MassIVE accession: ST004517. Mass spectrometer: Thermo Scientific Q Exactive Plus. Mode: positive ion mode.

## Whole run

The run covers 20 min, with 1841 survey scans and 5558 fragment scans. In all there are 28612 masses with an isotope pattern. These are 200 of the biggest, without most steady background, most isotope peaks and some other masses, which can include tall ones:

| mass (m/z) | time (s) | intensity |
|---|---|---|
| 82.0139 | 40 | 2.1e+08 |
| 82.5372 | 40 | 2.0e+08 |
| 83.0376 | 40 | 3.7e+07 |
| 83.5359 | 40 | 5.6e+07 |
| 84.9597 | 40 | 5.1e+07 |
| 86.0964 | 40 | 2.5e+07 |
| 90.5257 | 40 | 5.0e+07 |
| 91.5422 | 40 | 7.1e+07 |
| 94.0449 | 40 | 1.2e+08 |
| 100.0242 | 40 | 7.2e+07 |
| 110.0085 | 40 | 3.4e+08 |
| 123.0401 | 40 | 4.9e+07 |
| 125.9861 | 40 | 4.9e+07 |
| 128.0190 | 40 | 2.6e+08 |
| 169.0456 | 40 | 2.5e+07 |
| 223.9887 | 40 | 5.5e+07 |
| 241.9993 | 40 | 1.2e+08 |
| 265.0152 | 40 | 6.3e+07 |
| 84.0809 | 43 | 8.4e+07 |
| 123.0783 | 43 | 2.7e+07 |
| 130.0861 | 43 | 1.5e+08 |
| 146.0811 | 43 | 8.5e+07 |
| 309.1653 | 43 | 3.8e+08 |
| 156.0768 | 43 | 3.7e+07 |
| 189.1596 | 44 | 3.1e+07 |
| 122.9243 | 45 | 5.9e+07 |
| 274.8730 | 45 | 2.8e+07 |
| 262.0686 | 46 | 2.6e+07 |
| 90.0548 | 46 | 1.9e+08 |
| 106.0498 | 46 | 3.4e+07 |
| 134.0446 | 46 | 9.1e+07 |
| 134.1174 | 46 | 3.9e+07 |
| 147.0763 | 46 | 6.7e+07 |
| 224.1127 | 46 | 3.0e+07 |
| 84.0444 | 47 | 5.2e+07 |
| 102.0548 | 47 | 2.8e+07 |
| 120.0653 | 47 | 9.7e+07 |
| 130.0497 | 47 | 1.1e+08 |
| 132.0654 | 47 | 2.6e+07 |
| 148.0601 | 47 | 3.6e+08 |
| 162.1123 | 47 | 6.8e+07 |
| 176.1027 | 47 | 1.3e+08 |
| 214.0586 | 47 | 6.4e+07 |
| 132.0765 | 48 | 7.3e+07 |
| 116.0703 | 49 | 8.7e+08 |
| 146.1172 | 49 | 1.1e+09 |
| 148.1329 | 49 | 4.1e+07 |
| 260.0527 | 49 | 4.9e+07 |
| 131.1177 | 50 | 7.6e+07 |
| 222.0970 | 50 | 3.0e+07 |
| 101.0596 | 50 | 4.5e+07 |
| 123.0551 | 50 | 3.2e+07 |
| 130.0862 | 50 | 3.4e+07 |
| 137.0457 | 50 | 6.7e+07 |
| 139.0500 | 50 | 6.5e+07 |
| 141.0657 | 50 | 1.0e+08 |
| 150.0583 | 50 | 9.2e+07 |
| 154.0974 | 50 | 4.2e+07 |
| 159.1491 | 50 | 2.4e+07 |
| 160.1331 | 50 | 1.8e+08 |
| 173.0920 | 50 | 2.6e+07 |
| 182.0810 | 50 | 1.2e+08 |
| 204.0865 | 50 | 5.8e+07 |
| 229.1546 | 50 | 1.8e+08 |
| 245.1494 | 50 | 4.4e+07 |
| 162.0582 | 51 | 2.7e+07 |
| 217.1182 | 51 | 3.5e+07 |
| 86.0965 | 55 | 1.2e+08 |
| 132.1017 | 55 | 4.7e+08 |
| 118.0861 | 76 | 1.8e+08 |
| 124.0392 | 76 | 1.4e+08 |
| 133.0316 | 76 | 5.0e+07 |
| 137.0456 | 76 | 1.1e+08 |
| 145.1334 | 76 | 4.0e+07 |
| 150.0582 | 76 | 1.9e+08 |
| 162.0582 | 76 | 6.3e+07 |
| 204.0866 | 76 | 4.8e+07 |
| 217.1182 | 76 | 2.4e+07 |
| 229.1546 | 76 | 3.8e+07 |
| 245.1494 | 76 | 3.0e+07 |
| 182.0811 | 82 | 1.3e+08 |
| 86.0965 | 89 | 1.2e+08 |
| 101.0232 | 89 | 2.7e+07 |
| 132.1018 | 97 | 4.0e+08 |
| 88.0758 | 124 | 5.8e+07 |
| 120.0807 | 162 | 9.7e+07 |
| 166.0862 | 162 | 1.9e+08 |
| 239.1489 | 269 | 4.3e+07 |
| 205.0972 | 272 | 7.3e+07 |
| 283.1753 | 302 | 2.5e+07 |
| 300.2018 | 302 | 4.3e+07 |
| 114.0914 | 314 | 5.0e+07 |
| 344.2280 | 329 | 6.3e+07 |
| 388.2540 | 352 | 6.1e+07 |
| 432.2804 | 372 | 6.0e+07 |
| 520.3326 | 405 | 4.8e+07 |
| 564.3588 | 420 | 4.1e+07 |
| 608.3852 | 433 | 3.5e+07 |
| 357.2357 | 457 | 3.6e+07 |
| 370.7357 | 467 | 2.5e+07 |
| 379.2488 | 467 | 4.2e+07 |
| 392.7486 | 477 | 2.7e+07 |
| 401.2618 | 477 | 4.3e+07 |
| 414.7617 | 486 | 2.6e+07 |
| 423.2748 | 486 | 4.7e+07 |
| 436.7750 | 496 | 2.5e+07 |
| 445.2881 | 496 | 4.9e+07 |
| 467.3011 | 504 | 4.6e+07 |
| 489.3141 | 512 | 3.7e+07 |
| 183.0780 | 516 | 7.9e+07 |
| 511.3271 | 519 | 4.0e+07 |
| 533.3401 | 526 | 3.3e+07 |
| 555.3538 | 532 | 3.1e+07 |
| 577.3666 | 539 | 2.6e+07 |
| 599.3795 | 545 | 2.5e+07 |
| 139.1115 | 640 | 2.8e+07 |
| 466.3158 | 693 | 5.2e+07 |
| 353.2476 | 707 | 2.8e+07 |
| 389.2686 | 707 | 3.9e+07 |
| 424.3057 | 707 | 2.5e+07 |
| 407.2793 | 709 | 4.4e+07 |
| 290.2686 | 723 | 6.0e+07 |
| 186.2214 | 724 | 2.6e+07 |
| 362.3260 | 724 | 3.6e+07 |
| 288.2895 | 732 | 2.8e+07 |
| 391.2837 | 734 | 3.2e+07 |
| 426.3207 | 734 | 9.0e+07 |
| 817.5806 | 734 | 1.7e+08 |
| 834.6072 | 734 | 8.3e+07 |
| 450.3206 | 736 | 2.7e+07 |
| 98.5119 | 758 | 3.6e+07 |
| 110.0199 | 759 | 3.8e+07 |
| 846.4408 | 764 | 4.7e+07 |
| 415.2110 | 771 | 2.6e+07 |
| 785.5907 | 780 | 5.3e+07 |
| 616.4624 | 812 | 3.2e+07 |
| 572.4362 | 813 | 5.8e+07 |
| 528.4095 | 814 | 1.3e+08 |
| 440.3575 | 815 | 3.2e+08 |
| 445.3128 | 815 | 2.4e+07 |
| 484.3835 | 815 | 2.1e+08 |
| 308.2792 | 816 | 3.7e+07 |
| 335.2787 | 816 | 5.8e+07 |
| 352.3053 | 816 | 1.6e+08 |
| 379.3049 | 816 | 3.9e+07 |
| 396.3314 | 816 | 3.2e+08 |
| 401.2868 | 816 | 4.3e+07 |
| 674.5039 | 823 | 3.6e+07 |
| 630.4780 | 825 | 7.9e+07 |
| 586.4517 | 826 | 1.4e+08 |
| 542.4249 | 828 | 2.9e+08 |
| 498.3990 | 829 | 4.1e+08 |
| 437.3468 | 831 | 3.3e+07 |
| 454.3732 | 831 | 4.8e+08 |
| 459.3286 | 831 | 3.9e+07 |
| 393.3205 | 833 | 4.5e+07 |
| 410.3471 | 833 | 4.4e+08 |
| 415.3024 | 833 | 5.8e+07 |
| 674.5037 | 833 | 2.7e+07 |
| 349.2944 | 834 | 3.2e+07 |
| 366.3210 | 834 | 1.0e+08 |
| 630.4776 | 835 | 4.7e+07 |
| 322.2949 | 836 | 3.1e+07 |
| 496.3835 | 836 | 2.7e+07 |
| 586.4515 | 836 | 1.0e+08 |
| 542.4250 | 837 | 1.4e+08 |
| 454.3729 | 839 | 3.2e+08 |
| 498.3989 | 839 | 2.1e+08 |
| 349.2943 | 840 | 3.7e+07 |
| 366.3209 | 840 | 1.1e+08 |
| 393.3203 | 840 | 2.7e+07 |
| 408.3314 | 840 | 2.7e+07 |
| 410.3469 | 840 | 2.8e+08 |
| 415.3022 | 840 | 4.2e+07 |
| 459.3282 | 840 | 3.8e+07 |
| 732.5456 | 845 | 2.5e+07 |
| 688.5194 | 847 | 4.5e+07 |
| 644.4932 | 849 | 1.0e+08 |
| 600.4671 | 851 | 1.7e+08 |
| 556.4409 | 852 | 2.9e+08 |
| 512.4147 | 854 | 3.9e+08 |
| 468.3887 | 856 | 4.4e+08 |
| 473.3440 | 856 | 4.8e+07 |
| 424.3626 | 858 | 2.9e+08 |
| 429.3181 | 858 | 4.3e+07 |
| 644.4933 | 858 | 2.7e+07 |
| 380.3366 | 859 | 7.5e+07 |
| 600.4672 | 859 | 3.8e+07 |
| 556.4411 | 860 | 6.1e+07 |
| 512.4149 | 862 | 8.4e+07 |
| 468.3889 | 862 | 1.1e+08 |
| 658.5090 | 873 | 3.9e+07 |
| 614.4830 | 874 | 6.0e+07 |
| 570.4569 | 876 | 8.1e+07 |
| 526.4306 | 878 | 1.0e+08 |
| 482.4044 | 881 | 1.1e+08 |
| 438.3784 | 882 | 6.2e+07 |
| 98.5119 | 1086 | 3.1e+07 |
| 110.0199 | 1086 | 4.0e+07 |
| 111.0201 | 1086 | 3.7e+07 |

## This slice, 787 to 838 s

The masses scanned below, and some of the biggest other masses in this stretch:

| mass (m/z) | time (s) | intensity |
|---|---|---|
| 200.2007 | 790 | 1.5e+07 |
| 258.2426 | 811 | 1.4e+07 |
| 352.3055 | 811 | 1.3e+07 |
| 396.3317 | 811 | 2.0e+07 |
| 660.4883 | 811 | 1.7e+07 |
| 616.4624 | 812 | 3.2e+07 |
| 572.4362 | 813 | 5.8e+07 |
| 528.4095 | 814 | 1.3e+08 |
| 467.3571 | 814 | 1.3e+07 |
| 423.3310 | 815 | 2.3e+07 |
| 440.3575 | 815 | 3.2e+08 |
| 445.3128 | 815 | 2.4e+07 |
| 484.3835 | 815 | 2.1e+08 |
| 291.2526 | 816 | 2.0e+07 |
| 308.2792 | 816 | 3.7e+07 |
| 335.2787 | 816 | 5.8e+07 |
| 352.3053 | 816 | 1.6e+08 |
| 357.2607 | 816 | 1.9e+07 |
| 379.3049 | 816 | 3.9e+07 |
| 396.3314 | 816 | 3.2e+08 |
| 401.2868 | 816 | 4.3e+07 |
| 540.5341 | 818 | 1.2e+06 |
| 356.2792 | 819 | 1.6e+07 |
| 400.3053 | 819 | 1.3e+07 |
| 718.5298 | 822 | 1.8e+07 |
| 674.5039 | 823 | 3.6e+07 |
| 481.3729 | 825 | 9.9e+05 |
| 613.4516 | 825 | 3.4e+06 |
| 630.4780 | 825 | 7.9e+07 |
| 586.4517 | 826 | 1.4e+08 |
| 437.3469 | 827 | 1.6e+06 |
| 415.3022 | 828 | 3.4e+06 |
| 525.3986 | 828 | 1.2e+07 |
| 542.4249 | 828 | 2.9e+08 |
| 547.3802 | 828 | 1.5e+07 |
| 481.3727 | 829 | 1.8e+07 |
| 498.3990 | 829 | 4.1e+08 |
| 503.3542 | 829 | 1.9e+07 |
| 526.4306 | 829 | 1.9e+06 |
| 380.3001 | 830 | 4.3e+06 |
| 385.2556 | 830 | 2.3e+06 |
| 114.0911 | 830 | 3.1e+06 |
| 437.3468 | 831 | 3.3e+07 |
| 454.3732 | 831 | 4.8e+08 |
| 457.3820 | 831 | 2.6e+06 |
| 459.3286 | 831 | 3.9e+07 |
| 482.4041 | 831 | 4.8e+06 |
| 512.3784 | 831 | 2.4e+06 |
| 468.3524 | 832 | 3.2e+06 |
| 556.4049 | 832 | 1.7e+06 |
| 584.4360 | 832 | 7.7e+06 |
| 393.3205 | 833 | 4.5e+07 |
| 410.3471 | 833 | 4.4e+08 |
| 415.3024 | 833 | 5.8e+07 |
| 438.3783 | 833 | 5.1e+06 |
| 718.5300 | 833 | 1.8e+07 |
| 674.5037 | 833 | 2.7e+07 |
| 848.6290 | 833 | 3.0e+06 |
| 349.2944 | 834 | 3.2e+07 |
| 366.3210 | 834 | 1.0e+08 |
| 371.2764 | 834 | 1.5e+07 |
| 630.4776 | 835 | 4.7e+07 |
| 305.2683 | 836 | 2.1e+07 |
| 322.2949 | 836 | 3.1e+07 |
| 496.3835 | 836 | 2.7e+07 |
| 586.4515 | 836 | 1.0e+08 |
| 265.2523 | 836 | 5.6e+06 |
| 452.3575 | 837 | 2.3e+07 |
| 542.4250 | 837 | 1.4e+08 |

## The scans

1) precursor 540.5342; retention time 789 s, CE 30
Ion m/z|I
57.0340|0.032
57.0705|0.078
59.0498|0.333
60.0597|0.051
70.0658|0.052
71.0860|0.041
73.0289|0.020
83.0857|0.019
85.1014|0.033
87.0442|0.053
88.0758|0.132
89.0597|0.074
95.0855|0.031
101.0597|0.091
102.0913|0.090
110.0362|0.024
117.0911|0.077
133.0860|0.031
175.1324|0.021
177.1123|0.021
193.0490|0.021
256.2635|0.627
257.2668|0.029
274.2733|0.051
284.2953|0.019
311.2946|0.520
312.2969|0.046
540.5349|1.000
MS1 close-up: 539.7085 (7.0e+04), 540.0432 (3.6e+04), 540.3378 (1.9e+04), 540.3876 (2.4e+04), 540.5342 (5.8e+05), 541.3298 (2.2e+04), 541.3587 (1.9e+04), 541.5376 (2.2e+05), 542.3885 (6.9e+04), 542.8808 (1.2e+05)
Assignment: Ion formula C34H70NO3+; adduct and structure open.
Peak assignments:
  57.0340: C3H5O+
  57.0705: C4H9+
  59.0498: C3H7O+
  70.0658: C4H8N+
  71.0860: C5H11+
  85.1014: C6H13+
  87.0442: C4H7O2+
  88.0758: C4H10NO+
  95.0855: C7H11+
  101.0597: C5H9O2+
  102.0913: C5H12NO+
  117.0911: C6H13O2+
  256.2635: C16H34NO+
  274.2733: C16H36NO2+
  311.2946: C20H39O2+
  540.5349: precursor
Candidates for C34H69NO3 [M+H]+, with the chance of each:
  2-[dodecyl(2-hydroxyethyl)amino]ethyl octadecanoate, CCCCCCCCCCCCCCCCCC(=O)OCCN(CCO)CCCCCCCCCCCC: 14%
  other: 86%

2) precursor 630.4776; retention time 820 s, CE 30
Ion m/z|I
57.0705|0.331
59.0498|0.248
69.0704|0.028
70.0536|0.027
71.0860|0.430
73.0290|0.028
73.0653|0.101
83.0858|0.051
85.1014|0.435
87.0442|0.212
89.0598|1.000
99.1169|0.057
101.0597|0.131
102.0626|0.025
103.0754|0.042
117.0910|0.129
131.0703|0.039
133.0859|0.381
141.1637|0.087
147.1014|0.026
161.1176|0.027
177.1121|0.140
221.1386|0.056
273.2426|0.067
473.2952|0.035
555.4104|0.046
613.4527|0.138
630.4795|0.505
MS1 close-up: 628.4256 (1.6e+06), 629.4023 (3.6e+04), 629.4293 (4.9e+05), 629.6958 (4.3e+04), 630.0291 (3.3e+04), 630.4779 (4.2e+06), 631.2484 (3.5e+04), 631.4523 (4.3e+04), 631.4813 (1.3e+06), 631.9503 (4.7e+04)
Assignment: Tentatively CCCCCCCCCCCOCCOCCOCCOCCOCCOCCOCCOCCOCCOCCO or a related isomer (C31H64O11, [M+NH4]+). Class: Organooxygen compounds.
Peak assignments:
  57.0705: C4H9+
  59.0498: C3H7O+
  71.0860: C5H11+
  73.0653: C4H9O+
  83.0858: C6H11+
  85.1014: C6H13+
  87.0442: C4H7O2+
  89.0598: C4H9O2+
  99.1169: C7H15+
  101.0597: C5H9O2+
  103.0754: C5H11O2+
  117.0910: C6H13O2+
  141.1637: C10H21+
  177.1121: C8H17O4+
  221.1386: C10H21O5+
  273.2426: C16H33O3+
  555.4104: C28H59O10+ loss of C3H9NO
  613.4527: C31H65O11+ loss of NH3
  630.4795: precursor

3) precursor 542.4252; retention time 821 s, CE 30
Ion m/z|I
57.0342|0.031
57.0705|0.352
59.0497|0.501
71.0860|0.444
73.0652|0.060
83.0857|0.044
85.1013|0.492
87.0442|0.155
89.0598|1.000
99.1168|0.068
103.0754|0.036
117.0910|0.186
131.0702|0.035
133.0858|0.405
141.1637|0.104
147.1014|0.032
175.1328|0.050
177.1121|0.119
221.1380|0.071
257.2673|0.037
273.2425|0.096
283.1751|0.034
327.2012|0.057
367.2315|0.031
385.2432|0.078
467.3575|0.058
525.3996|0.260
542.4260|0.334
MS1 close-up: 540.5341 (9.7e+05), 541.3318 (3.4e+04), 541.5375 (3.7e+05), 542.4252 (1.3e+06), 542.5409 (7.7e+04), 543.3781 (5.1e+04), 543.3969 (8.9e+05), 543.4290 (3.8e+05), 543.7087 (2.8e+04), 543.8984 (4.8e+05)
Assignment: Tentatively CCCCCCCCCCOCC(C)OCCOCCOCCOCCOCCOCCOCCO or a related isomer (C27H56O9, [M+NH4]+). Class: Organooxygen compounds.
Peak assignments:
  57.0705: C4H9+
  59.0497: C3H7O+
  71.0860: C5H11+
  73.0652: C4H9O+
  83.0857: C6H11+
  85.1013: C6H13+
  87.0442: C4H7O2+
  89.0598: C4H9O2+
  99.1168: C7H15+
  117.0910: C6H13O2+
  141.1637: C10H21+
  175.1328: C9H19O3+
  177.1121: C8H17O4+
  221.1380: C10H21O5+
  273.2425: C16H33O3+
  327.2012: C14H31O8+
  385.2432: C17H37O9+
  467.3575: C24H51O8+ loss of C3H9NO
  525.3996: C27H57O9+ loss of NH3
  542.4260: precursor
Candidates for C27H56O9 [M+NH4]+, with the chance of each:
  CCCCCCCCCCOCC(C)OCCOCCOCCOCCOCCOCCOCCO: 39%
  CCCCCCCCCCOCCCOCCOCCOCCOCCOCCOCCOCCO (in silico): 4%
  CCCCCCCCCCCOCCOCCOCCOCCOCCOCCOCCOCCO: 3%
  other: 54%

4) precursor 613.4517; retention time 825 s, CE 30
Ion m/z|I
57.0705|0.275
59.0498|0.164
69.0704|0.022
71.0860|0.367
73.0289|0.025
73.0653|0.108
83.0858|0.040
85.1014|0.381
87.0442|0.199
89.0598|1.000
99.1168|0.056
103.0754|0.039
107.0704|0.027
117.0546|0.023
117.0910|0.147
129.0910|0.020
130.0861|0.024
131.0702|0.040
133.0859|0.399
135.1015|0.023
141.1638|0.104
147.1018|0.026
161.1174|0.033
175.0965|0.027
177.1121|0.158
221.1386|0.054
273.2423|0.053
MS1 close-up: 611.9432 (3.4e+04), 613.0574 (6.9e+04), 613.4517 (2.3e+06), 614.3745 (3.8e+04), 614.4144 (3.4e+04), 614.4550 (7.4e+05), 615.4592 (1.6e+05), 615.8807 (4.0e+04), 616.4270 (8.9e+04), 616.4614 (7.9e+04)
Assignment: Comes out with scan 2, and the two masses fit one molecule, C31H64O11, as [M+NH4]+ there and [M+H]+ here. That would make the ion C31H65O11+.
Peak assignments:
  57.0705: C4H9+
  59.0498: C3H7O+
  71.0860: C5H11+
  73.0653: C4H9O+
  85.1014: C6H13+
  87.0442: C4H7O2+
  89.0598: C4H9O2+
  99.1168: C7H15+
  117.0910: C6H13O2+
  141.1638: C10H21+
  177.1121: C8H17O4+
  221.1386: C10H21O5+
  273.2423: C16H33O3+
Candidates for C31H64O11 [M+H]+, with the chance of each:
  CCCCCCCCCCCOCCOCCOCCOCCOCCOCCOCCOCCOCCOCCO: 17%
  CCCCCCCCCCOCCCOCCOCCOCCOCCOCCOCCOCCOCCOCCO (in silico): 6%
  CCCCCCCCCCOCC(C)OCCOCCOCCOCCOCCOCCOCCOCCOCCO (in silico): 3%
  other: 74%

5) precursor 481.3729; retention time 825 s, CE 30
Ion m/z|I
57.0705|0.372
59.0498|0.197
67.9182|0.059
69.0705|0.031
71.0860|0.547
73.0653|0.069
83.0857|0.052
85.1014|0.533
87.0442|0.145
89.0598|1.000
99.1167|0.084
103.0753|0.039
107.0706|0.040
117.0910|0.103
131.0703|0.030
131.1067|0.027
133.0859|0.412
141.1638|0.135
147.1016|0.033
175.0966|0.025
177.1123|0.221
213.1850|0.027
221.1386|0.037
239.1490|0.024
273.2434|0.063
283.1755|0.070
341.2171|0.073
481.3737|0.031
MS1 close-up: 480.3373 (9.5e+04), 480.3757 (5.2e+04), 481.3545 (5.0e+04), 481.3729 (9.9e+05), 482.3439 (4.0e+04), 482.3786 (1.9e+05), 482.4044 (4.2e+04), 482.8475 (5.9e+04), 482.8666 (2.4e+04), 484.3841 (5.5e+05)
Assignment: C25H53O8+; most likely C25H52O8 as [M+H]+. No structure assigned.
Peak assignments:
  57.0705: C4H9+
  59.0498: C3H7O+
  71.0860: C5H11+
  73.0653: C4H9O+
  83.0857: C6H11+
  85.1014: C6H13+
  87.0442: C4H7O2+
  89.0598: C4H9O2+
  99.1167: C7H15+
  107.0706: C4H11O3+
  117.0910: C6H13O2+
  141.1638: C10H21+
  177.1123: C8H17O4+
  273.2434: C16H33O3+
  283.1755: C12H27O7+
  341.2171: C15H33O8+
  481.3737: precursor

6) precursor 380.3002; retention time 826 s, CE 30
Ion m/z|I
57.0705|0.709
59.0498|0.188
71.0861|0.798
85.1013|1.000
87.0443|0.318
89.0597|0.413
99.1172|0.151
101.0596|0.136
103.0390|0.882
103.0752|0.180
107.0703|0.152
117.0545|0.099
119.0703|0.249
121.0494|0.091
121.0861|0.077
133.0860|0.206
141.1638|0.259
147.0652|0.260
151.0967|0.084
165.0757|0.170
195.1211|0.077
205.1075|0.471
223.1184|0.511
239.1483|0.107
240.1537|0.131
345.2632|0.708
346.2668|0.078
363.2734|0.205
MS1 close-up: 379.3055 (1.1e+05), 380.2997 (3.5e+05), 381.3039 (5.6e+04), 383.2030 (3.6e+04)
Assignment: C19H42NO6+; most likely C19H38O6 as [M+NH4]+. No structure assigned.
Peak assignments:
  57.0705: C4H9+
  59.0498: C3H7O+
  71.0861: C5H11+
  85.1013: C6H13+
  87.0443: C4H7O2+
  89.0597: C4H9O2+
  99.1172: C7H15+
  101.0596: C5H9O2+
  103.0390: C4H7O3+
  103.0752: C5H11O2+
  107.0703: C4H11O3+
  117.0545: C5H9O3+
  119.0703: C5H11O3+
  121.0494: C4H9O4+
  121.0861: C5H13O3+
  141.1638: C10H21+
  147.0652: C6H11O4+
  151.0967: C6H15O4+
  165.0757: C6H13O5+
  205.1075: C9H17O5+
  223.1184: C9H19O6+
  239.1483: C10H23O6+
  345.2632: C19H37O5+ loss of H2O + NH3
  363.2734: C19H39O6+ loss of NH3

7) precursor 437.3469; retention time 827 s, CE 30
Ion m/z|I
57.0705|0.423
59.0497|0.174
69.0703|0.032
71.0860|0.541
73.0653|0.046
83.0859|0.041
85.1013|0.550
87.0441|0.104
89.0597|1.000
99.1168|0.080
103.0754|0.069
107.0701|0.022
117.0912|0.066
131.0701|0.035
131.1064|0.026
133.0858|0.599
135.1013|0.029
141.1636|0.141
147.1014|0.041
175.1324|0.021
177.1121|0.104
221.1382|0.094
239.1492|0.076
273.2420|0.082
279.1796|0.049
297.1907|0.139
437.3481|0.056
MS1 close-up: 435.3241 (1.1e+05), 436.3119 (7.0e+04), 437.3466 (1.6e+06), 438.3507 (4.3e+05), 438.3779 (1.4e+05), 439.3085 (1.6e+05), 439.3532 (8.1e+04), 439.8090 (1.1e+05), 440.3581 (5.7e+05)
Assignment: Ion formula C23H49O7+; adduct and structure open. Class: Organooxygen compounds.
Peak assignments:
  57.0705: C4H9+
  59.0497: C3H7O+
  71.0860: C5H11+
  73.0653: C4H9O+
  83.0859: C6H11+
  85.1013: C6H13+
  87.0441: C4H7O2+
  89.0597: C4H9O2+
  99.1168: C7H15+
  103.0754: C5H11O2+
  117.0912: C6H13O2+
  141.1636: C10H21+
  147.1014: C7H15O3+
  177.1121: C8H17O4+
  221.1382: C10H21O5+
  239.1492: C10H23O6+
  273.2420: C16H33O3+
  279.1796: C13H27O6+
  297.1907: C13H29O7+
  437.3481: precursor

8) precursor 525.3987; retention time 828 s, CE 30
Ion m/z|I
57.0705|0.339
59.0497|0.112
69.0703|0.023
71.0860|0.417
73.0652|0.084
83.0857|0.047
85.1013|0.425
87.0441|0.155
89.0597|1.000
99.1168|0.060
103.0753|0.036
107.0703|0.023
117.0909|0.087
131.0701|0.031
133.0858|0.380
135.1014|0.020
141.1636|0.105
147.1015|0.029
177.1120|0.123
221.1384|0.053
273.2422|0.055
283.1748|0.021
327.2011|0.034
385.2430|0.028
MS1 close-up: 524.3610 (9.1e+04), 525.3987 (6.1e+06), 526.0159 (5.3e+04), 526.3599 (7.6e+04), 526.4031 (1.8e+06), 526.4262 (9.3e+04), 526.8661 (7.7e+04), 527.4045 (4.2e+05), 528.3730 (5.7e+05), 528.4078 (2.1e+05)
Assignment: Elutes with scan 3, and together they fit one molecule, C27H56O9, as [M+NH4]+ there and [M+H]+ here. That would make the ion C27H57O9+.
Peak assignments:
  57.0705: C4H9+
  59.0497: C3H7O+
  71.0860: C5H11+
  73.0652: C4H9O+
  83.0857: C6H11+
  85.1013: C6H13+
  87.0441: C4H7O2+
  89.0597: C4H9O2+
  99.1168: C7H15+
  117.0909: C6H13O2+
  141.1636: C10H21+
  177.1120: C8H17O4+
  221.1384: C10H21O5+
  273.2422: C16H33O3+
Candidates for C27H56O9 [M+H]+, with the chance of each:
  CCCCCCCCCCCOCCOCCOCCOCCOCCOCCOCCOCCO: 43%
  other: 57%

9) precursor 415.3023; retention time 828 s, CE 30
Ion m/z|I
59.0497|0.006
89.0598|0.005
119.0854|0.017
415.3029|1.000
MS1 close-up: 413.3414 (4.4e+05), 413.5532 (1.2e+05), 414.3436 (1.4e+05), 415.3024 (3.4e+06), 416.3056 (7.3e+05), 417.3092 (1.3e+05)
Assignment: C21H44NaO6+; most likely C21H44O6 as [M+Na]+. No structure assigned. This ion alone may not settle the call.
Peak assignments:
  59.0497: C3H7O+
  119.0854: C9H11+
  415.3029: precursor

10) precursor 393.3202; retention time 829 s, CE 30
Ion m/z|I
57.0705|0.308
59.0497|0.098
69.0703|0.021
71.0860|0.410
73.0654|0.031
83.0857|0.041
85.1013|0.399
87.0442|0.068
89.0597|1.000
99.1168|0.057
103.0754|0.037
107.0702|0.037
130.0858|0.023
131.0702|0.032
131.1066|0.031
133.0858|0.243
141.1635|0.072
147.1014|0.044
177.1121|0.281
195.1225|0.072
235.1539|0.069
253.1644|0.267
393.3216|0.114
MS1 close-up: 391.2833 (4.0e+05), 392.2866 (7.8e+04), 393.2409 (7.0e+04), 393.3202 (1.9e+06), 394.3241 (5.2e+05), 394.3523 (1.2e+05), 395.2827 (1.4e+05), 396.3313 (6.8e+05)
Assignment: Ion formula C21H45O6+; adduct and structure open.
Peak assignments:
  57.0705: C4H9+
  59.0497: C3H7O+
  71.0860: C5H11+
  83.0857: C6H11+
  85.1013: C6H13+
  87.0442: C4H7O2+
  99.1168: C7H15+
  141.1635: C10H21+
  147.1014: C7H15O3+
  195.1225: C8H19O5+
  235.1539: C11H23O5+
  253.1644: C11H25O6+
  393.3216: precursor

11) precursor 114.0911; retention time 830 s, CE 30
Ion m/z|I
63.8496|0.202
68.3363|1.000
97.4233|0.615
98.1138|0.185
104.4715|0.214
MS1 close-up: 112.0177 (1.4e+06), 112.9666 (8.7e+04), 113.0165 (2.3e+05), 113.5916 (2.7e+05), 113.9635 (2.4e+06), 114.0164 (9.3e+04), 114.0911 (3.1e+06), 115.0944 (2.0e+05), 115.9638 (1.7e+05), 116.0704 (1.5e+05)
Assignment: Best ion formula, uncertain: C6H12NO+. A better scan would help confirm this. Some main peaks are unassigned, so the spectrum may be mixed.

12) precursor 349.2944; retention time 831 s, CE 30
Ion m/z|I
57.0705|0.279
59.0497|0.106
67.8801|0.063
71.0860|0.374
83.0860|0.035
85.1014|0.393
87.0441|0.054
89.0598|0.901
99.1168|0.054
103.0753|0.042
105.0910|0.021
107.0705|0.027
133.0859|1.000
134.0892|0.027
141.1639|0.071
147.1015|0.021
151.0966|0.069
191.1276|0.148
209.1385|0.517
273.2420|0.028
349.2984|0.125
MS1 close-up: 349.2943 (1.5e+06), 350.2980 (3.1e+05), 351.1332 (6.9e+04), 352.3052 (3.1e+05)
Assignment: C19H41O5+; most likely C19H40O5 as [M+H]+. No structure assigned. Class: Organooxygen compounds.
Peak assignments:
  57.0705: C4H9+
  59.0497: C3H7O+
  71.0860: C5H11+
  85.1014: C6H13+
  87.0441: C4H7O2+
  99.1168: C7H15+
  103.0753: C5H11O2+
  141.1639: C10H21+
  151.0966: C6H15O4+
  191.1276: C9H19O4+
  209.1385: C9H21O5+
  349.2984: precursor
Candidates for C19H40O5 [M+H]+, with the chance of each:
  CCCCCCCCCCOCC(C)OCCOCCOCCO (in silico): 7%
  CCCCCCCCCCOCCCOCCOCCOCCO (in silico): 5%
  other: 88%

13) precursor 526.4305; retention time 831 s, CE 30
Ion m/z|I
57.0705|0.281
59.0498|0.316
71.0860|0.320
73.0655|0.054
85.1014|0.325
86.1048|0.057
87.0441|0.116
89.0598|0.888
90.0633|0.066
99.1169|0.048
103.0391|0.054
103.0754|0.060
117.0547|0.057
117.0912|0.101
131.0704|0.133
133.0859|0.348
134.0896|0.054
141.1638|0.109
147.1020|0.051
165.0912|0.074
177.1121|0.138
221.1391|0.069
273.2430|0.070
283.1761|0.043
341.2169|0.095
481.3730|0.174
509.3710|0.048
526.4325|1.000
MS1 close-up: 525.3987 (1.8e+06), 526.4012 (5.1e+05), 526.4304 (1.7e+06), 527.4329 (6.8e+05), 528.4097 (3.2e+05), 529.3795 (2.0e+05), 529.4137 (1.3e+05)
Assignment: Best ion formula, uncertain: C27H60NO8+.
Peak assignments:
  57.0705: C4H9+
  59.0498: C3H7O+
  71.0860: C5H11+
  73.0655: C4H9O+
  85.1014: C6H13+
  87.0441: C4H7O2+
  99.1169: C7H15+
  103.0391: C4H7O3+
  103.0754: C5H11O2+
  117.0547: C5H9O3+
  117.0912: C6H13O2+
  131.0704: C6H11O3+
  141.1638: C10H21+
  147.1020: C7H15O3+
  165.0912: C10H13O2+
  273.2430: C16H33O3+
  283.1761: C12H27O7+
  341.2169: C15H33O8+
  481.3730: C25H53O8+ loss of C2H7N
  526.4325: precursor
Candidates for C27H56O8 [M+NH4]+, with the chance of each:
  CCCCCCCCCCCCCOCCOCCOCCOCCOCCOCCOCCO: 39%
  other: 61%

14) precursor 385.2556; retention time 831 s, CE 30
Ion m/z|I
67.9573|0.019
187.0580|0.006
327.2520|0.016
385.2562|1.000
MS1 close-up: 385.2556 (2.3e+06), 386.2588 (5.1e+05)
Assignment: Appears at about the same time as scan 6, and together they fit one molecule, C19H38O6, as [M+NH4]+ there and [M+Na]+ here. That would make the ion C19H38NaO6+.
Peak assignments:
  187.0580: C6H12NaO5+
  385.2562: precursor
Candidates for C19H38O6 [M+Na]+, with the chance of each:
  2-[2-[2-(2-undecoxyethoxy)ethoxy]ethoxy]acetic acid, CCCCCCCCCCCOCCOCCOCCOCC(=O)O: 19%
  other: 81%

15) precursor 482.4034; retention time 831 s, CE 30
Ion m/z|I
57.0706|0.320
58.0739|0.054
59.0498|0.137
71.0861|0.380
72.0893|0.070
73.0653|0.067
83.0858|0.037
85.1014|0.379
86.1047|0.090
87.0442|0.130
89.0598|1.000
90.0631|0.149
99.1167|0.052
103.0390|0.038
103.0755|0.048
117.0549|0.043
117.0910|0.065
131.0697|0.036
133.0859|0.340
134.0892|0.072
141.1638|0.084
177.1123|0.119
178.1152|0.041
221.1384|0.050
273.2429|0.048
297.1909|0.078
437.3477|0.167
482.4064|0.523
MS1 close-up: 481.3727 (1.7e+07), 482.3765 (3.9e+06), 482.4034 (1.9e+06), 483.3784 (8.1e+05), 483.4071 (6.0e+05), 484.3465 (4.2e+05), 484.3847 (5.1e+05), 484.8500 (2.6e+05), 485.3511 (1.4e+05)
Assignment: C25H56NO7+; most likely C25H52O7 as [M+NH4]+. No structure assigned.
Peak assignments:
  57.0706: C4H9+
  59.0498: C3H7O+
  71.0861: C5H11+
  73.0653: C4H9O+
  85.1014: C6H13+
  87.0442: C4H7O2+
  99.1167: C7H15+
  103.0755: C5H11O2+
  117.0549: C5H9O3+
  117.0910: C6H13O2+
  141.1638: C10H21+
  297.1909: C13H29O7+
  437.3477: C23H49O7+ loss of C2H7N
  482.4064: precursor

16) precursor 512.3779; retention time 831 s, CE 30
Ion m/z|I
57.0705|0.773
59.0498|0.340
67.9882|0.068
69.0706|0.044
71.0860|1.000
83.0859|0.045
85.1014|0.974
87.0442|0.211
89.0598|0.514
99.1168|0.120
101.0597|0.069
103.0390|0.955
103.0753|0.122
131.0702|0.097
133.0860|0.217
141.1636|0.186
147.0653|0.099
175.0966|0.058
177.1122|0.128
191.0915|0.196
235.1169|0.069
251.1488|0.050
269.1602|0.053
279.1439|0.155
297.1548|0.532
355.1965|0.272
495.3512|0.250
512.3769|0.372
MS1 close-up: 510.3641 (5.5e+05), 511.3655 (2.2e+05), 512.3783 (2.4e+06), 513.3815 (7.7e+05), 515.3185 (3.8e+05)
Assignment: Best ion formula, uncertain: C25H54NO9+.
Peak assignments:
  57.0705: C4H9+
  59.0498: C3H7O+
  69.0706: C5H9+
  71.0860: C5H11+
  83.0859: C6H11+
  85.1014: C6H13+
  87.0442: C4H7O2+
  89.0598: C4H9O2+
  99.1168: C7H15+
  101.0597: C5H9O2+
  103.0390: C4H7O3+
  103.0753: C5H11O2+
  131.0702: C6H11O3+
  141.1636: C10H21+
  147.0653: C6H11O4+
  175.0966: C8H15O4+
  177.1122: C8H17O4+
  191.0915: C8H15O5+
  235.1169: C10H19O6+
  251.1488: C11H23O6+
  269.1602: C11H25O7+
  279.1439: C12H23O7+
  297.1548: C12H25O8+
  355.1965: C15H31O9+
  495.3512: C25H51O9+ loss of NH3
  512.3769: precursor

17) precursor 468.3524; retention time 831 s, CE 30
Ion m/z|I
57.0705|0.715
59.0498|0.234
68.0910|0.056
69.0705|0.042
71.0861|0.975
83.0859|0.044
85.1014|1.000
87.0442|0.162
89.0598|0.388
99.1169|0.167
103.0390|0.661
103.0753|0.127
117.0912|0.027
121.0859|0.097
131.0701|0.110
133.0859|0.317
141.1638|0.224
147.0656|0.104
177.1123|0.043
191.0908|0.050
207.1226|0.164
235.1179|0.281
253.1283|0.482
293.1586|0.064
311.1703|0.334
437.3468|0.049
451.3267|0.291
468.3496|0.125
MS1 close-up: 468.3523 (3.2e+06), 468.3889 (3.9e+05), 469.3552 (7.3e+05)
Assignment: C23H50NO8+; most likely C23H46O8 as [M+NH4]+. No structure assigned.
Peak assignments:
  57.0705: C4H9+
  59.0498: C3H7O+
  69.0705: C5H9+
  71.0861: C5H11+
  83.0859: C6H11+
  85.1014: C6H13+
  87.0442: C4H7O2+
  89.0598: C4H9O2+
  99.1169: C7H15+
  103.0390: C4H7O3+
  103.0753: C5H11O2+
  121.0859: C5H13O3+
  131.0701: C6H11O3+
  141.1638: C10H21+
  147.0656: C6H11O4+
  177.1123: C8H17O4+
  191.0908: C8H15O5+
  207.1226: C9H19O5+
  235.1179: C10H19O6+
  253.1283: C10H21O7+
  311.1703: C13H27O8+
  451.3267: C23H47O8+ loss of NH3
  468.3496: precursor
Candidates for C23H46O8 [M+NH4]+, with the chance of each:
  CCCCCCCCCCOCC(C)OCCOCCOCCOCCOCC(=O)O (in silico): 15%
  other: 85%

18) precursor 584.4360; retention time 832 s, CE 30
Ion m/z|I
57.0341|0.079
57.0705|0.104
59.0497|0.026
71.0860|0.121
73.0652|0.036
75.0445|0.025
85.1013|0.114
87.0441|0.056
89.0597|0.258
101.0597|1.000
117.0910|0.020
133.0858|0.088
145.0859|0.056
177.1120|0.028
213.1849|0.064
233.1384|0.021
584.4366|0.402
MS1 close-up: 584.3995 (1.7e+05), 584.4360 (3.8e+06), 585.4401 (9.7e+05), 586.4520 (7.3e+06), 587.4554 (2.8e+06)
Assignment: C29H62NO10+; most likely C29H58O10 as [M+NH4]+. No structure assigned.
Peak assignments:
  57.0341: C3H5O+
  57.0705: C4H9+
  71.0860: C5H11+
  85.1013: C6H13+
  87.0441: C4H7O2+
  89.0597: C4H9O2+
  101.0597: C5H9O2+
  145.0859: C7H13O3+
  213.1849: C13H25O2+
  584.4366: precursor

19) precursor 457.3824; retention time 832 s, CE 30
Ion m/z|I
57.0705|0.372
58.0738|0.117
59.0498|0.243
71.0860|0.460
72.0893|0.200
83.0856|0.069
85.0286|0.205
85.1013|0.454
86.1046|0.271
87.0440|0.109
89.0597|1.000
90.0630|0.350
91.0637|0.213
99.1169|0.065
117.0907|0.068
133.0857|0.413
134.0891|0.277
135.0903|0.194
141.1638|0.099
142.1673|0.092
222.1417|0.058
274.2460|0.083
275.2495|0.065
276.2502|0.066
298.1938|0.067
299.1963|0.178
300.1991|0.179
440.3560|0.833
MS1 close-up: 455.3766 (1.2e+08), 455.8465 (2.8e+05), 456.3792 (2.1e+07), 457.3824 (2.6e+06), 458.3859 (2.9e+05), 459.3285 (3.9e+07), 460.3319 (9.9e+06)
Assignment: Best ion formula, uncertain: C22H53N2O7+. This ion alone may not settle the call.
Peak assignments:
  57.0705: C4H9+
  59.0498: C3H7O+
  71.0860: C5H11+
  83.0856: C6H11+
  85.0286: C4H5O2+
  85.1013: C6H13+
  87.0440: C4H7O2+
  89.0597: C4H9O2+
  99.1169: C7H15+
  117.0907: C6H13O2+
  141.1638: C10H21+

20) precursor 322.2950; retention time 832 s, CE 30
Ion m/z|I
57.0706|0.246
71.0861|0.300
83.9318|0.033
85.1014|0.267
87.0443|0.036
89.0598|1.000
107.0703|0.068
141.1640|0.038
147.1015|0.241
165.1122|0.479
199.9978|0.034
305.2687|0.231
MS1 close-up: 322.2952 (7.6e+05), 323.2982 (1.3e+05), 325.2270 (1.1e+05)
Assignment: C17H40NO4+; most likely C17H36O4 as [M+NH4]+. No structure assigned.
Peak assignments:
  57.0706: C4H9+
  71.0861: C5H11+
  85.1014: C6H13+
  107.0703: C4H11O3+
  147.1015: C7H15O3+
  165.1122: C7H17O4+
  305.2687: C17H37O4+ loss of NH3

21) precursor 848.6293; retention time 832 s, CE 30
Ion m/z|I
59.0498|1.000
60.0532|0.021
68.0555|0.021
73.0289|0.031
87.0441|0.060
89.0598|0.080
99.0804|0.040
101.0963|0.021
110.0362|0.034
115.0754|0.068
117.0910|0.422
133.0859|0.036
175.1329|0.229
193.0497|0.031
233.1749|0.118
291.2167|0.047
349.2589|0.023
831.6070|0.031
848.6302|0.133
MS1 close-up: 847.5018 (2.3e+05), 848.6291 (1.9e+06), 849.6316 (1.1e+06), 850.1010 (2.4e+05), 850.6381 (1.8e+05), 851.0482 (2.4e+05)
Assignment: Likely CC(O)COC(C)COC(C)COC(C)COC(C)COC(C)COC(C)COC(C)COC(C)COC(C)COC(C)COC(C)COC(C)COC(C)CO (C42H86O15, [M+NH4]+). Class: Organooxygen compounds.
Peak assignments:
  59.0498: C3H7O+
  87.0441: C4H7O2+
  89.0598: C4H9O2+ (piece *COC(C)CO)
  99.0804: C6H11O+
  115.0754: C6H11O2+
  117.0910: C6H13O2+
  175.1329: C9H19O3+
  233.1749: C12H25O4+
  291.2167: C15H31O5+
  848.6302: precursor
Candidates for C42H86O15 [M+NH4]+, with the chance of each:
  CC(O)COC(C)COC(C)COC(C)COC(C)COC(C)COC(C)COC(C)COC(C)COC(C)COC(C)COC(C)COC(C)COC(C)CO: 76%
  other: 24%

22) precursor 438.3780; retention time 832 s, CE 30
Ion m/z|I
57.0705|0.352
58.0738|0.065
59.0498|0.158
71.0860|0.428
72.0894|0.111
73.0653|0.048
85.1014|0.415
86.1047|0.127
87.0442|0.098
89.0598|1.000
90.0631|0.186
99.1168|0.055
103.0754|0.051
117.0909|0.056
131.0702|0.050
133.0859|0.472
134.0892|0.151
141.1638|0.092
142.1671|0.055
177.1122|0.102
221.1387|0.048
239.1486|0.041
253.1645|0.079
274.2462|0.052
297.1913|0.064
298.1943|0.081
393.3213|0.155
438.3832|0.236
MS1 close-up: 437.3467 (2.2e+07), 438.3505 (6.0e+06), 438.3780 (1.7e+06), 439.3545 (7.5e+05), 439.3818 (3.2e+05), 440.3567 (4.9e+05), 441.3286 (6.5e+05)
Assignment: Best ion formula, uncertain: C23H52NO6+. The spectrum may be mixed.
Peak assignments:
  57.0705: C4H9+
  59.0498: C3H7O+
  71.0860: C5H11+
  73.0653: C4H9O+
  85.1014: C6H13+
  87.0442: C4H7O2+
  99.1168: C7H15+
  103.0754: C5H11O2+
  117.0909: C6H13O2+
  131.0702: C6H11O3+
  141.1638: C10H21+
  239.1486: C10H23O6+
  253.1645: C11H25O6+
  393.3213: C21H45O6+ loss of C2H7N
  438.3832: precursor
Candidates for C23H48O6 [M+NH4]+, with the chance of each:
  2-[2-[2-[2-(2-tridecoxyethoxy)ethoxy]ethoxy]ethoxy]ethanol, CCCCCCCCCCCCCOCCOCCOCCOCCOCCO: 43%
  other: 57%

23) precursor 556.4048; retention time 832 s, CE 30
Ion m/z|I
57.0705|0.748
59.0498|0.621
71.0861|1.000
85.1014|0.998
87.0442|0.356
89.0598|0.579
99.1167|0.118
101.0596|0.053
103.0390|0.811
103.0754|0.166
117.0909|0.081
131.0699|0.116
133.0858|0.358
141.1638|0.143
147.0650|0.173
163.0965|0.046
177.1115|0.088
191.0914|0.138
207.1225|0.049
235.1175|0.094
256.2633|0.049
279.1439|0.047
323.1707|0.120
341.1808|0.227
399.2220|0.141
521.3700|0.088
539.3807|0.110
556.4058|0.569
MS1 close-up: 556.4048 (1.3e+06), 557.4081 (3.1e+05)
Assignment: C27H58NO10+; most likely C27H54O10 as [M+NH4]+. No structure assigned.
Peak assignments:
  57.0705: C4H9+
  59.0498: C3H7O+
  71.0861: C5H11+
  85.1014: C6H13+
  87.0442: C4H7O2+
  89.0598: C4H9O2+
  99.1167: C7H15+
  101.0596: C5H9O2+
  103.0390: C4H7O3+
  103.0754: C5H11O2+
  117.0909: C6H13O2+
  131.0699: C6H11O3+
  141.1638: C10H21+
  147.0650: C6H11O4+
  163.0965: C7H15O4+
  177.1115: C8H17O4+
  191.0914: C8H15O5+
  207.1225: C9H19O5+
  235.1175: C10H19O6+
  256.2633: C16H34NO+
  279.1439: C12H23O7+
  341.1808: C14H29O9+
  399.2220: C17H35O10+
  521.3700: C27H53O9+ loss of H2O + NH3
  539.3807: C27H55O10+ loss of NH3
  556.4058: precursor

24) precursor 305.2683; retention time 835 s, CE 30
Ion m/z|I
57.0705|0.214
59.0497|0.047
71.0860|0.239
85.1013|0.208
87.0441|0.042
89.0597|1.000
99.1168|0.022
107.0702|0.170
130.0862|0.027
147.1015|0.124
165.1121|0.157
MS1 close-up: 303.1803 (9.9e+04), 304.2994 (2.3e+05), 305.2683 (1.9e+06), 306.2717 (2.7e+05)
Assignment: Appears at about the same time as scan 20, and together they fit one molecule, C17H36O4, as [M+NH4]+ there and [M+H]+ here. So this ion is probably C17H37O4+.
Peak assignments:
  57.0705: C4H9+
  59.0497: C3H7O+
  71.0860: C5H11+
  85.1013: C6H13+
  87.0441: C4H7O2+
  107.0702: C4H11O3+
  147.1015: C7H15O3+
  165.1121: C7H17O4+

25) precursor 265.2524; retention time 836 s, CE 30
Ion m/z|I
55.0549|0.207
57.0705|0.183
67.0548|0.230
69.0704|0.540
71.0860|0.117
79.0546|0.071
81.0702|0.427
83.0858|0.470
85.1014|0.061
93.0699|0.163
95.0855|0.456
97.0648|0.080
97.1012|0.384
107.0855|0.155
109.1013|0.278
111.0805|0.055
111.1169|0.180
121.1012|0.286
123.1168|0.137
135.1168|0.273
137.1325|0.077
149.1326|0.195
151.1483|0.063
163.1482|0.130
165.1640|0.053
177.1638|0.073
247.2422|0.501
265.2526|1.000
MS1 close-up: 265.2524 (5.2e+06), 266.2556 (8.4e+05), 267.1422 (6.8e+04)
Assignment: Ion formula C18H33O+; adduct and structure open.
Peak assignments:
  55.0549: C4H7+
  57.0705: C4H9+
  67.0548: C5H7+
  69.0704: C5H9+
  71.0860: C5H11+
  79.0546: C6H7+
  81.0702: C6H9+
  83.0858: C6H11+
  85.1014: C6H13+
  93.0699: C7H9+
  95.0855: C7H11+
  97.0648: C6H9O+
  97.1012: C7H13+
  107.0855: C8H11+
  109.1013: C8H13+
  111.0805: C7H11O+
  111.1169: C8H15+
  121.1012: C9H13+
  123.1168: C9H15+
  135.1168: C10H15+
  137.1325: C10H17+
  149.1326: C11H17+
  151.1483: C11H19+
  163.1482: C12H19+
  165.1640: C12H21+
  177.1638: C13H21+ loss of C5H12O
  247.2422: C18H31+ loss of H2O
  265.2526: precursor

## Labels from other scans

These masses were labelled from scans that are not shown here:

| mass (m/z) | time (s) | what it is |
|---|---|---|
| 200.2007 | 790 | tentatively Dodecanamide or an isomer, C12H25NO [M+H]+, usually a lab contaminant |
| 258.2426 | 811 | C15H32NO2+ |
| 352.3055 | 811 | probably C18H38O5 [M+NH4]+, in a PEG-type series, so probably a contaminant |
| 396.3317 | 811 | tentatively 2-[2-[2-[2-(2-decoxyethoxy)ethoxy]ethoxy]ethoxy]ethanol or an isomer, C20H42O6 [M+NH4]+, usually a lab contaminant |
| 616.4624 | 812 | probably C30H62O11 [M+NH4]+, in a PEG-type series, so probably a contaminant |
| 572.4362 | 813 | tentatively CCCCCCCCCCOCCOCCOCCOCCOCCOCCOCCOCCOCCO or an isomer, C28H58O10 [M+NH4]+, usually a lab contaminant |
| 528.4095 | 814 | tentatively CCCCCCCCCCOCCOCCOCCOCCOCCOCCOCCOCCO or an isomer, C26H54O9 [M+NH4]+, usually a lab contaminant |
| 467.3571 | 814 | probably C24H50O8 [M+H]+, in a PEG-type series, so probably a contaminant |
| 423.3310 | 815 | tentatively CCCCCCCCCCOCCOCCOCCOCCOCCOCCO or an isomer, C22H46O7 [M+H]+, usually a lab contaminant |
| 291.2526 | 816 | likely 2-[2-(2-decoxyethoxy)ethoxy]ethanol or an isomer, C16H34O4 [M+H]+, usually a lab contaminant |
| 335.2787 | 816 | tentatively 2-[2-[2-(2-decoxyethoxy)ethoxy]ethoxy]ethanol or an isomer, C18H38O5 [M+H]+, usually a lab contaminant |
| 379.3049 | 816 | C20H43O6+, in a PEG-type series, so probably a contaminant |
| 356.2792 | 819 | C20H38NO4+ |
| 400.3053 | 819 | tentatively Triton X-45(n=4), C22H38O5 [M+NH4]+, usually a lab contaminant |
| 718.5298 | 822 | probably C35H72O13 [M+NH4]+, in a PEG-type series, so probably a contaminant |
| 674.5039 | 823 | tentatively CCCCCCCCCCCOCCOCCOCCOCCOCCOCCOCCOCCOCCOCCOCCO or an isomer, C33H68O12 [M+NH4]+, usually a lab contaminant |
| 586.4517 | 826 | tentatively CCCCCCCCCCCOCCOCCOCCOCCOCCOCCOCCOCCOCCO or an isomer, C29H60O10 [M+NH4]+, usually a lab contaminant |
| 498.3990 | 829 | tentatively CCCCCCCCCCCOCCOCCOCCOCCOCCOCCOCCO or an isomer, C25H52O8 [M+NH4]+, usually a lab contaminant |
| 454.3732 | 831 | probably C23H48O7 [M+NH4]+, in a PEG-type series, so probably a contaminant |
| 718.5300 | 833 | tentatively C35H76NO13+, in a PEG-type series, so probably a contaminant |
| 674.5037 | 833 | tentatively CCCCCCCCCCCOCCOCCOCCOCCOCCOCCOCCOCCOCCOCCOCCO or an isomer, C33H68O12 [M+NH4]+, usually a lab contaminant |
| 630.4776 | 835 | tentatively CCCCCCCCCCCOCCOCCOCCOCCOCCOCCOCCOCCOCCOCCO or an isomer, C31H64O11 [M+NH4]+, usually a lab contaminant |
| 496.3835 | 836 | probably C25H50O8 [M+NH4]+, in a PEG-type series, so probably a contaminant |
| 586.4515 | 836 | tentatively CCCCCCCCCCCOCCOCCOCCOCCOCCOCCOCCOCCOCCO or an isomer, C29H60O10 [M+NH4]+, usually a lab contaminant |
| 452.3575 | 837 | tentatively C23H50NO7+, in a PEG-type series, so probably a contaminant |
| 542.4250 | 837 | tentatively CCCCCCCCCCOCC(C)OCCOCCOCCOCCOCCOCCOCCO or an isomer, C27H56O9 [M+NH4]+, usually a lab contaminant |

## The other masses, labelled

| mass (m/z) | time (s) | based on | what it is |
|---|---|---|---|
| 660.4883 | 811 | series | probably a PEG-type polymer or detergent, in a series with steps of C2H4O |
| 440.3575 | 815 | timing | probably [M+NH4]+ of the molecule that gives 423.3310 (tentatively CCCCCCCCCCOCCOCCOCCOCCOCCOCCO or an isomer), usually a lab contaminant |
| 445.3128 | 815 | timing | probably [M+Na]+ of the molecule that gives 423.3310 (tentatively CCCCCCCCCCOCCOCCOCCOCCOCCOCCO or an isomer), usually a lab contaminant |
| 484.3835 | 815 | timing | probably [M+NH4]+ of the molecule that gives 467.3571 (C24H50O8), in a PEG-type series, so probably a contaminant |
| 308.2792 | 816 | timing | probably [M+NH4]+ of the molecule that gives 291.2526 (likely 2-[2-(2-decoxyethoxy)ethoxy]ethanol or an isomer), usually a lab contaminant |
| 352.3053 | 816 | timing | probably [M+NH4]+ of the molecule that gives 335.2787 (C18H38O5), usually a lab contaminant |
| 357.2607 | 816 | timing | probably [M+Na]+ of the molecule that gives 335.2787 (C18H38O5), usually a lab contaminant |
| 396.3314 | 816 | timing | probably [M+NH4]+ of the molecule that gives 379.3049 (C20H42O6), in a PEG-type series, so probably a contaminant |
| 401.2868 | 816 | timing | probably [M+Na]+ of the molecule that gives 379.3049 (C20H42O6), in a PEG-type series, so probably a contaminant |
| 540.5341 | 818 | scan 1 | C34H70NO3+ |
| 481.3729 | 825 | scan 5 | probably C25H52O8 [M+H]+ |
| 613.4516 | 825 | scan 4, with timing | probably [M+H]+ of the molecule that gives 630.4780 (tentatively CCCCCCCCCCCOCCOCCOCCOCCOCCOCCOCCOCCOCCOCCO or an isomer), usually a lab contaminant |
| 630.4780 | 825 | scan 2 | tentatively CCCCCCCCCCCOCCOCCOCCOCCOCCOCCOCCOCCOCCOCCO or an isomer, C31H64O11 [M+NH4]+, usually a lab contaminant |
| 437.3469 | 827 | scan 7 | C23H49O7+ |
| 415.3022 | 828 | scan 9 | probably C21H44O6 [M+Na]+ |
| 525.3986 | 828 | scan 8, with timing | probably [M+H]+ of the molecule that gives 542.4249 (tentatively CCCCCCCCCCOCC(C)OCCOCCOCCOCCOCCOCCOCCO or an isomer), usually a lab contaminant |
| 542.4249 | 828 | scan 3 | tentatively CCCCCCCCCCOCC(C)OCCOCCOCCOCCOCCOCCOCCO or an isomer, C27H56O9 [M+NH4]+, usually a lab contaminant |
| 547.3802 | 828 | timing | probably [M+Na]+ of the molecule that gives 542.4249 (tentatively CCCCCCCCCCOCC(C)OCCOCCOCCOCCOCCOCCOCCO or an isomer), usually a lab contaminant |
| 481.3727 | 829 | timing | probably [M+H]+ of the molecule that gives 498.3990 (tentatively CCCCCCCCCCCOCCOCCOCCOCCOCCOCCOCCO or an isomer), usually a lab contaminant |
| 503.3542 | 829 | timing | probably [M+Na]+ of the molecule that gives 498.3990 (tentatively CCCCCCCCCCCOCCOCCOCCOCCOCCOCCOCCO or an isomer), usually a lab contaminant |
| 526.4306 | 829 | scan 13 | tentatively C27H60NO8+ |
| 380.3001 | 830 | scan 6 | probably C19H38O6 [M+NH4]+ |
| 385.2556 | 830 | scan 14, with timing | probably [M+Na]+ of the molecule that gives 380.3001 (C19H38O6) |
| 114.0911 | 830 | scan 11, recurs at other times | tentatively C6H12NO+ (the spectrum may be mixed) (perhaps background, or a peak's tail) |
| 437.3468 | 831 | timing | probably [M+H]+ of the molecule that gives 454.3732 (C23H48O7), in a PEG-type series, so probably a contaminant |
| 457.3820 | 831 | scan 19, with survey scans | probably an isotope peak of 454.3732, and not the ion that its scan alone suggests |
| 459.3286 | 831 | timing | probably [M+Na]+ of the molecule that gives 454.3732 (C23H48O7), in a PEG-type series, so probably a contaminant |
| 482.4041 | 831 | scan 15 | probably C25H52O7 [M+NH4]+, in a PEG-type series, so probably a contaminant |
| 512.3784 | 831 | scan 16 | tentatively C25H54NO9+ |
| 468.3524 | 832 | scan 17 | probably C23H46O8 [M+NH4]+ |
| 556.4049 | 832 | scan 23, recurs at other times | probably C27H54O10 [M+NH4]+ (perhaps background, or a peak's tail) |
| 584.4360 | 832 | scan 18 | probably C29H58O10 [M+NH4]+, in a PEG-type series, so probably a contaminant |
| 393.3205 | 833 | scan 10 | C21H45O6+, which with 415.3024 and 410.3471 fits [M+H]+ of C21H44O6, in a PEG-type series, so probably a contaminant |
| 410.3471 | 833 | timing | probably [M+NH4]+ of the molecule that gives 393.3205 (C21H44O6), in a PEG-type series, so probably a contaminant |
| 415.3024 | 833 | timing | probably [M+Na]+ of the molecule that gives 393.3205 (C21H44O6), in a PEG-type series, so probably a contaminant |
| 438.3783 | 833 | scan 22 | tentatively C23H52NO6+ (the spectrum may be mixed), in a PEG-type series, so probably a contaminant |
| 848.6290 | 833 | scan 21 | likely CC(O)COC(C)COC(C)COC(C)COC(C)COC(C)COC(C)COC(C)COC(C)COC(C)COC(C)COC(C)COC(C)COC(C)CO, C42H86O15 [M+NH4]+, usually a lab contaminant |
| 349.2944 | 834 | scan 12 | probably C19H40O5 [M+H]+, in a PEG-type series, so probably a contaminant |
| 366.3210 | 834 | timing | probably [M+NH4]+ of the molecule that gives 349.2944 (C19H40O5), in a PEG-type series, so probably a contaminant |
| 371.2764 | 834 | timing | probably [M+Na]+ of the molecule that gives 349.2944 (C19H40O5), in a PEG-type series, so probably a contaminant |
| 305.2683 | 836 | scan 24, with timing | probably [M+H]+ of the molecule that gives 322.2949 (C17H36O4), in a PEG-type series, so probably a contaminant |
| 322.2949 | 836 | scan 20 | probably C17H36O4 [M+NH4]+, in a PEG-type series, so probably a contaminant |
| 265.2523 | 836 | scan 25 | C18H33O+ |

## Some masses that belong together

- At 814 s, 2 masses probably come from one molecule, C24H50O8, in a PEG-type series, so probably a contaminant: 467.3571 [M+H]+ and 484.3835 [M+NH4]+.
- At 815 s, 3 masses probably come from one molecule, tentatively CCCCCCCCCCOCCOCCOCCOCCOCCOCCO or an isomer (C22H46O7), usually a lab contaminant: 423.3310 [M+H]+, 445.3128 [M+Na]+ and 440.3575 [M+NH4]+.
- At 816 s, 2 masses probably come from one molecule, likely 2-[2-(2-decoxyethoxy)ethoxy]ethanol or an isomer (C16H34O4), usually a lab contaminant: 291.2526 [M+H]+ and 308.2792 [M+NH4]+.
- At 816 s, 3 masses probably come from one molecule, tentatively 2-[2-[2-(2-decoxyethoxy)ethoxy]ethoxy]ethanol or an isomer (C18H38O5), usually a lab contaminant: 335.2787 [M+H]+, 357.2607 [M+Na]+ and 352.3053 [M+NH4]+.
- At 816 s, 3 masses probably come from one molecule, C20H42O6, in a PEG-type series, so probably a contaminant: 379.3049 [M+H]+, 401.2868 [M+Na]+ and 396.3314 [M+NH4]+.
- At 825 s, 2 masses probably come from one molecule, tentatively CCCCCCCCCCCOCCOCCOCCOCCOCCOCCOCCOCCOCCOCCO or an isomer (C31H64O11), usually a lab contaminant: 630.4780 [M+NH4]+ and 613.4516 [M+H]+.
- At 828 s, 3 masses probably come from one molecule, tentatively CCCCCCCCCCOCC(C)OCCOCCOCCOCCOCCOCCOCCO or an isomer (C27H56O9), usually a lab contaminant: 542.4249 [M+NH4]+, 525.3986 [M+H]+ and 547.3802 [M+Na]+.
- At 829 s, 3 masses probably come from one molecule, tentatively CCCCCCCCCCCOCCOCCOCCOCCOCCOCCOCCO or an isomer (C25H52O8), usually a lab contaminant: 498.3990 [M+NH4]+, 481.3727 [M+H]+ and 503.3542 [M+Na]+.
- At 830 s, 2 masses probably come from one molecule, C19H38O6: 380.3001 [M+NH4]+ and 385.2556 [M+Na]+.
- At 831 s, 3 masses probably come from one molecule, C23H48O7, in a PEG-type series, so probably a contaminant: 454.3732 [M+NH4]+, 437.3468 [M+H]+ and 459.3286 [M+Na]+.
- At 833 s, 3 masses probably come from one molecule, C21H44O6, in a PEG-type series, so probably a contaminant: 393.3205 [M+H]+, 415.3024 [M+Na]+ and 410.3471 [M+NH4]+.
- At 834 s, 3 masses probably come from one molecule, C19H40O5, in a PEG-type series, so probably a contaminant: 349.2944 [M+H]+, 371.2764 [M+Na]+ and 366.3210 [M+NH4]+.
- At 836 s, 2 masses probably come from one molecule, C17H36O4, in a PEG-type series, so probably a contaminant: 322.2949 [M+NH4]+ and 305.2683 [M+H]+.